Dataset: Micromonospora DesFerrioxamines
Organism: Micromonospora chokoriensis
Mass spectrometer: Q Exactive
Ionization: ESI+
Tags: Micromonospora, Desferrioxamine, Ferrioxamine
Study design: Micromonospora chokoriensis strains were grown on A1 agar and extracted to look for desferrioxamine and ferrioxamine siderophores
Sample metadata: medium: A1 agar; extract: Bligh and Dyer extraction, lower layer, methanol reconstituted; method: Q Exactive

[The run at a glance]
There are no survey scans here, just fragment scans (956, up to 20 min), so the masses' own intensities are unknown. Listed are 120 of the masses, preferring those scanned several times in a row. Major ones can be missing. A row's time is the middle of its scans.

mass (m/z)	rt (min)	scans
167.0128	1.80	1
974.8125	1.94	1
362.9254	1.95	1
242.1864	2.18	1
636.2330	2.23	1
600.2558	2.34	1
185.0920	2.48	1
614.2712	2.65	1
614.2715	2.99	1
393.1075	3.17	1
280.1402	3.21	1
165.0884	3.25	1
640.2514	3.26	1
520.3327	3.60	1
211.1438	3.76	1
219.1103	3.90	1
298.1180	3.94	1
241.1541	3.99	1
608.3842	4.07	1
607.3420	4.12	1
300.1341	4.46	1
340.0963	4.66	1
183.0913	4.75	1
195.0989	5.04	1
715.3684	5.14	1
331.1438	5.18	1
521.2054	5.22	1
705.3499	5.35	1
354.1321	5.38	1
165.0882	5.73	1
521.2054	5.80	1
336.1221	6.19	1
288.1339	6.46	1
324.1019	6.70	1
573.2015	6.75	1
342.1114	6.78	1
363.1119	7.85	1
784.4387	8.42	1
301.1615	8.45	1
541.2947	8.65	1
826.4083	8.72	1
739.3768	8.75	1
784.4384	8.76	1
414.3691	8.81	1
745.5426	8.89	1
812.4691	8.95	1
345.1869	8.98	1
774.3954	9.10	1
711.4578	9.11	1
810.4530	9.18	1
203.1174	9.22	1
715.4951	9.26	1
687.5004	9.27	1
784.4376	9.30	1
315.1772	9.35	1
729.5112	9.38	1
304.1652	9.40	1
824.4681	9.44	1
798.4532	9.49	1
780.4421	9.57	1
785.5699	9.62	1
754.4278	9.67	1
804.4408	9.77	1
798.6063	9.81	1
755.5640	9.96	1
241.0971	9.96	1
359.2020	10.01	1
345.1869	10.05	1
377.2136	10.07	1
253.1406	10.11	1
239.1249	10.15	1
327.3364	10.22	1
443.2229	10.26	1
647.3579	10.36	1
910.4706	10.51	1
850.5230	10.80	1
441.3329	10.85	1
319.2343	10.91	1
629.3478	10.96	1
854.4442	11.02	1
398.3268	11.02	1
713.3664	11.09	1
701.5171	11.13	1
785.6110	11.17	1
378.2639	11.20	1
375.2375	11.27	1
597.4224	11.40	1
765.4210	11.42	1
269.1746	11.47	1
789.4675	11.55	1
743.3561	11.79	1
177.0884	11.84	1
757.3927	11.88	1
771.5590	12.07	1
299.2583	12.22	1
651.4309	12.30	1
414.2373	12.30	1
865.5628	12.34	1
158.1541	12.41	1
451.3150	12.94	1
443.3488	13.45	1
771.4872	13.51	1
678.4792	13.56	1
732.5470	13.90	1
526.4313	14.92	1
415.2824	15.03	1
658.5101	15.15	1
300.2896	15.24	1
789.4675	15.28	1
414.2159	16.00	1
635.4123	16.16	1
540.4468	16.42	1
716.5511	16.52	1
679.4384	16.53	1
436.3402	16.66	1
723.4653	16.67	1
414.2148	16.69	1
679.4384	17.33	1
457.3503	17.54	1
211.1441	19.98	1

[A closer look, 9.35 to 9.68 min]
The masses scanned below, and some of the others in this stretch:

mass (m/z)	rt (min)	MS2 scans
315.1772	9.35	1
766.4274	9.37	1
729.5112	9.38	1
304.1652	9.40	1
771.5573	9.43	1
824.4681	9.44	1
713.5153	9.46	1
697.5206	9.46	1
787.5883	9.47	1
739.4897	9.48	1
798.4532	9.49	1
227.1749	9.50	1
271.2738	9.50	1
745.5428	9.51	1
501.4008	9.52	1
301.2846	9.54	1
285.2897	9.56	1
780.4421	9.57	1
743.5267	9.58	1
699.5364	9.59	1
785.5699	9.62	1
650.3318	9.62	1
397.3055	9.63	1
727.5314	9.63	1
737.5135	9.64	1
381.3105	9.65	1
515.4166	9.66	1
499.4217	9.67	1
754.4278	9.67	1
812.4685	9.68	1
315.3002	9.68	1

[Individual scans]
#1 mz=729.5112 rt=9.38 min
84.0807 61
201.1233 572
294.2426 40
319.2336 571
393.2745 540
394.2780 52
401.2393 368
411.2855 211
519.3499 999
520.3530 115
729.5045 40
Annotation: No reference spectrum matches. Formula: undetermined. Small ions: 84.0807 C5H10N+.

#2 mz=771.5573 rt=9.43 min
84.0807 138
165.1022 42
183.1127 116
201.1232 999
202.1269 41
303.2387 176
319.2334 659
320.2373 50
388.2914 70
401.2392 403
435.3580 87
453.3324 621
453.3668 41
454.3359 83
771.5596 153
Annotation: Level 3: related to the [M+H]+ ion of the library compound, CCCCCCCCCCCCCC(=O)N(O)CCCCCNC(=O)CCC(=O)N(O)CCCCCNC(=O)CCC(=O)N(O)CCCCCN, with +C2H2O (+42.0106 Da). (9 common, 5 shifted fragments) Ion C39H75N6O9+, neutral C39H74N6O9. The scaffold is a hypothesis.
Peak formulas, by exact mass:
- 165.1022 = C9H13N2O+
- 183.1127 = C9H15N2O2+
- 201.1232 = C9H17N2O3+
- 401.2392 = C18H33N4O6+
- 453.3324 = C25H45N2O5+
- 771.5596 = C39H75N6O9+ precursor

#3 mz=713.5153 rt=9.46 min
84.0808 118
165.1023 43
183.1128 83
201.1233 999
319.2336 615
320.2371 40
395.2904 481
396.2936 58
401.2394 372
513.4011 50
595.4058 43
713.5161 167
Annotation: Level 3: related to the [M+H]+ ion of a known compound, CCCCCCCCCCCCCC(=O)N(O)CCCCCNC(=O)CCC(=O)N(O)CCCCCNC(=O)CCC(=O)N(O)CCCCCN, with -CH4 (-16.0313 Da). (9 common, 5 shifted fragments) That gives C36H68N6O8 ([M+H]+). Treat the relationship as a lead only.
Peak formulas, by exact mass:
- 165.1023 = C9H13N2O+
- 183.1128 = C9H15N2O2+
- 201.1233 = C9H17N2O3+
- 395.2904 = C22H39N2O4+
- 401.2394 = C18H33N4O6+
- 513.4011 = C27H53N4O5+
- 595.4058 = C31H55N4O7+
- 713.5161 = C36H69N6O8+ precursor

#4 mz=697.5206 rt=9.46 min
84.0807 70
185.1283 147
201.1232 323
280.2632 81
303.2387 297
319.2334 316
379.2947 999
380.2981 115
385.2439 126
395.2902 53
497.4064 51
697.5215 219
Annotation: Ion formula C36H69N6O7+; adduct and structure open. Another ion of the same compound would help confirm this.
Peak formulas, by exact mass:
- 84.0807 = C5H10N+
- 185.1283 = C9H17N2O2+
- 201.1232 = C9H17N2O3+
- 280.2632 = C18H34NO+
- 303.2387 = C14H31N4O3+
- 319.2334 = C14H31N4O4+
- 379.2947 = C22H39N2O3+
- 385.2439 = C18H33N4O5+
- 395.2902 = C22H39N2O4+
- 497.4064 = C27H53N4O4+
- 697.5215 = C36H69N6O7+ precursor

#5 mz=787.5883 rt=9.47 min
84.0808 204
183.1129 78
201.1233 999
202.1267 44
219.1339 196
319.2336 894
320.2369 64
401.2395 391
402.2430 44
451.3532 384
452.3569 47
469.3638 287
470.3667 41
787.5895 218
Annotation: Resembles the [M+H]+ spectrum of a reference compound (CCCCCCCCCCCCCC(=O)N(O)CCCCCNC(=O)CCC(=O)N(O)CCCCCNC(=O)CCC(=O)N(O)CCCCCN, m/z 729.5484); the precursor differs by +C3H6O. 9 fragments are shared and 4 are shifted. Ion C40H79N6O9+, neutral C40H78N6O9. The link is tentative.
Peak formulas, by exact mass:
- 183.1129 = C9H15N2O2+
- 201.1233 = C9H17N2O3+
- 401.2395 = C18H33N4O6+
- 469.3638 = C26H49N2O5+
- 787.5895 = C40H79N6O9+ precursor

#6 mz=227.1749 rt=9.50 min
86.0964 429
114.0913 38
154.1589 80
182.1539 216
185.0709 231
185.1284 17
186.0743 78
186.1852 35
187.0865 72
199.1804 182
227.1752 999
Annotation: Likely formula C12H22N2O2 ([M+H]+, ion C12H23N2O2+). Likely class: Carboxylic acids and derivatives.
Peak formulas, by exact mass:
- 86.0964 = C5H12N+
- 114.0913 = C6H12NO+
- 154.1589 = C10H20N+
- 182.1539 = C11H20NO+
- 185.1284 = C9H17N2O2+
- 199.1804 = C11H23N2O+
- 227.1752 = C12H23N2O2+ precursor
Ranked candidates for C12H22N2O2 [M+H]+:
- 0.51 Cyclo(L-leucyl-leucyl), CC(C)CC1NC(=O)C(CC(C)C)NC1=O
- 0.04 Cyclo-(Leu-Ile), CCC(C)C1N=C(O)C(CC(C)C)N=C1O
- 0.45 other

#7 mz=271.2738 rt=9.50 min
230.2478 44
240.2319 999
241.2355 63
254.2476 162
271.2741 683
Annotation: Likely formula C16H34N2O ([M+H]+, ion C16H35N2O+).
Peak formulas, by exact mass:
- 230.2478 = C14H32NO+
- 240.2319 = C15H30NO+
- 254.2476 = C16H32NO+
- 271.2741 = C16H35N2O+ precursor

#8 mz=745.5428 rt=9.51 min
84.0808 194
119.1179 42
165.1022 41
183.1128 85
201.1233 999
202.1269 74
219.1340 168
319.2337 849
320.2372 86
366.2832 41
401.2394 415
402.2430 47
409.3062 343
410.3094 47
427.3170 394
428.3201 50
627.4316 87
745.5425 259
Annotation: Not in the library, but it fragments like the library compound (CCCCCCCCCCCCCC(=O)N(O)CCCCCNC(=O)CCC(=O)N(O)CCCCCNC(=O)CCC(=O)N(O)CCCCCN) offset by +15.9949 = +O. (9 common, 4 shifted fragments) Ion C37H73N6O9+, neutral C37H72N6O9. The scaffold is a hypothesis.
Peak formulas, by exact mass:
- 165.1022 = C9H13N2O+
- 183.1128 = C9H15N2O2+
- 201.1233 = C9H17N2O3+
- 401.2394 = C18H33N4O6+
- 427.3170 = C23H43N2O5+
- 627.4316 = C32H59N4O8+
- 745.5425 = C37H73N6O9+ precursor

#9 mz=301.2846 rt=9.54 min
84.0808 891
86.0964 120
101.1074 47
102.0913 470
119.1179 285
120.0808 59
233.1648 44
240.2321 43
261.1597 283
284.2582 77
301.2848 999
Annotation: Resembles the [M+H]+ spectrum of Lys-C12:0 (CCCCCCCCCCCC(=O)NC(CCCCN)C(=O)O, m/z 329.2799); the precursor differs by -CO. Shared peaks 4, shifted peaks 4. Likely C17H36N2O2, observed as [M+H]+. Treat the relationship as a lead only.
Peak formulas, by exact mass:
- 84.0808 = C5H10N+
- 101.1074 = C5H13N2+
- 102.0913 = C5H12NO+
- 119.1179 = C5H15N2O+
- 301.2848 = C17H37N2O2+ precursor

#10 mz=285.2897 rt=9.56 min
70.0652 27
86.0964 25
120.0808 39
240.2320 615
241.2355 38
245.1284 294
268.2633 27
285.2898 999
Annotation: Ion formula C17H37N2O+; adduct and structure open.
Peak formulas, by exact mass:
- 70.0652 = C4H8N+
- 86.0964 = C5H12N+
- 240.2320 = C15H30NO+
- 268.2633 = C17H34NO+
- 285.2898 = C17H37N2O+ precursor
Ranked candidates for C17H36N2O [M+H]+:
- 0.20 N-[3-(Dimethylamino)propyl]dodecanamide, CCCCCCCCCCCC(=O)NCCCN(C)C
- 0.03 N-[2-(dimethylamino)ethyl]tridecanamide, CCCCCCCCCCCCC(=O)NCCN(C)C
- 0.77 other

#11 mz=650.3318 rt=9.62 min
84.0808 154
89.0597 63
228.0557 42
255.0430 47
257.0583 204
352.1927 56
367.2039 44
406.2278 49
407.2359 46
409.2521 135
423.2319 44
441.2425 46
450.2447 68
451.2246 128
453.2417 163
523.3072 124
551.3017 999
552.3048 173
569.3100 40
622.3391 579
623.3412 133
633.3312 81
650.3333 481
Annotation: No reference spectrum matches. Formula: undetermined. Small ions: 89.0597 C4H9O2+, 84.0808 C5H10N+.

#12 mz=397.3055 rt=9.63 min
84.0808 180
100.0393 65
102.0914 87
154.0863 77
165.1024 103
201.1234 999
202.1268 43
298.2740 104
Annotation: Best ion formula, uncertain: C22H41N2O4+.
Peak formulas, by exact mass:
- 84.0808 = C5H10N+
- 100.0393 = C4H6NO2+
- 102.0914 = C5H12NO+
- 154.0863 = C8H12NO2+
- 165.1024 = C9H13N2O+
- 201.1234 = C9H17N2O3+
- 298.2740 = C18H36NO2+

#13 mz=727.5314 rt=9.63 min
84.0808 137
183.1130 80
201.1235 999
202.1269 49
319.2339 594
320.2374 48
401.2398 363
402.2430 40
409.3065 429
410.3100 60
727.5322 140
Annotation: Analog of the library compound (CCCCCCCCCCCCCC(=O)N(O)CCCCCNC(=O)CCC(=O)N(O)CCCCCNC(=O)CCC(=O)N(O)CCCCCN); mass difference -2.0157, -H2. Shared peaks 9, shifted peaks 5. Likely C37H70N6O8, observed as [M+H]+. Probably two fewer hydrogens (one more ring or double bond); the site is not known. Treat the relationship as a lead only.
Peak formulas, by exact mass:
- 183.1130 = C9H15N2O2+
- 201.1235 = C9H17N2O3+
- 401.2398 = C18H33N4O6+
- 409.3065 = C23H41N2O4+
- 727.5322 = C37H71N6O8+ precursor

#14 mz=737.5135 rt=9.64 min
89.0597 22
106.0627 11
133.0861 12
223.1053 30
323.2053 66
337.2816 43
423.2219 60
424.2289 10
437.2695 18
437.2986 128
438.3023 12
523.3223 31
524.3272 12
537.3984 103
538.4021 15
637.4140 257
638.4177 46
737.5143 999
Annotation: Best ion formula, uncertain: C36H70N6NaO8+. Another ion of the same compound would help confirm this.
Peak formulas, by exact mass:
- 106.0627 = C5H9NNa+
- 223.1053 = C9H16N2NaO3+
- 423.2219 = C18H32N4NaO6+
- 437.2695 = C15H38N6NaO7+
- 637.4140 = C31H58N4NaO8+
- 737.5143 = C36H70N6NaO8+ precursor

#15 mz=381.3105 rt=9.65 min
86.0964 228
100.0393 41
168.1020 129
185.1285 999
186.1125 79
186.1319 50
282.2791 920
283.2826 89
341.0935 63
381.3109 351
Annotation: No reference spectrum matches. Ranked ion formulas (unconfirmed): C22H41N2O3+ 0.89. The first would be C22H40N2O3 as [M+H]+. If C22H41N2O3+: fragment formulas: 282.2791 C18H36NO+, 186.1125 C9H16NO3+, 185.1285 C9H17N2O2+, 168.1020 C9H14NO2+, 100.0393 C4H6NO2+, 86.0964 C5H12N+.

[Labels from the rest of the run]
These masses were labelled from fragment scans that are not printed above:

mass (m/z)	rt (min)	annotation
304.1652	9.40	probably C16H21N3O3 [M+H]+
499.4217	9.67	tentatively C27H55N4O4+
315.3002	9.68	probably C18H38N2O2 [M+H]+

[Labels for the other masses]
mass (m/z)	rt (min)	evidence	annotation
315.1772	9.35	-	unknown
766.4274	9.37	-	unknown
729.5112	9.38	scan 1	unknown
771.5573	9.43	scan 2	probably C39H74N6O9 [M+H]+
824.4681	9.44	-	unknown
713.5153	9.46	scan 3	probably C36H68N6O8 [M+H]+
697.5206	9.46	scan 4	probably C36H69N6O7+
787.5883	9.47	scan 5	probably C40H78N6O9 [M+H]+
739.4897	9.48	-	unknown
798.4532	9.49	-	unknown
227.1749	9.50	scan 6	probably C12H22N2O2 [M+H]+
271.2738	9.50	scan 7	probably C16H34N2O [M+H]+
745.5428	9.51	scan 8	C37H73N6O9+
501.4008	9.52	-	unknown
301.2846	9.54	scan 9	probably C17H36N2O2 [M+H]+
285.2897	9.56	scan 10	C17H37N2O+
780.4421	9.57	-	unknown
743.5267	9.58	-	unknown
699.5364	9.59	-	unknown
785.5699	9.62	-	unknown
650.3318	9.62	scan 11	unknown
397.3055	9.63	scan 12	tentatively C22H41N2O4+
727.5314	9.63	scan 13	probably C37H70N6O8 [M+H]+
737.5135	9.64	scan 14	tentatively C36H70N6NaO8+
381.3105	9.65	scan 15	unknown
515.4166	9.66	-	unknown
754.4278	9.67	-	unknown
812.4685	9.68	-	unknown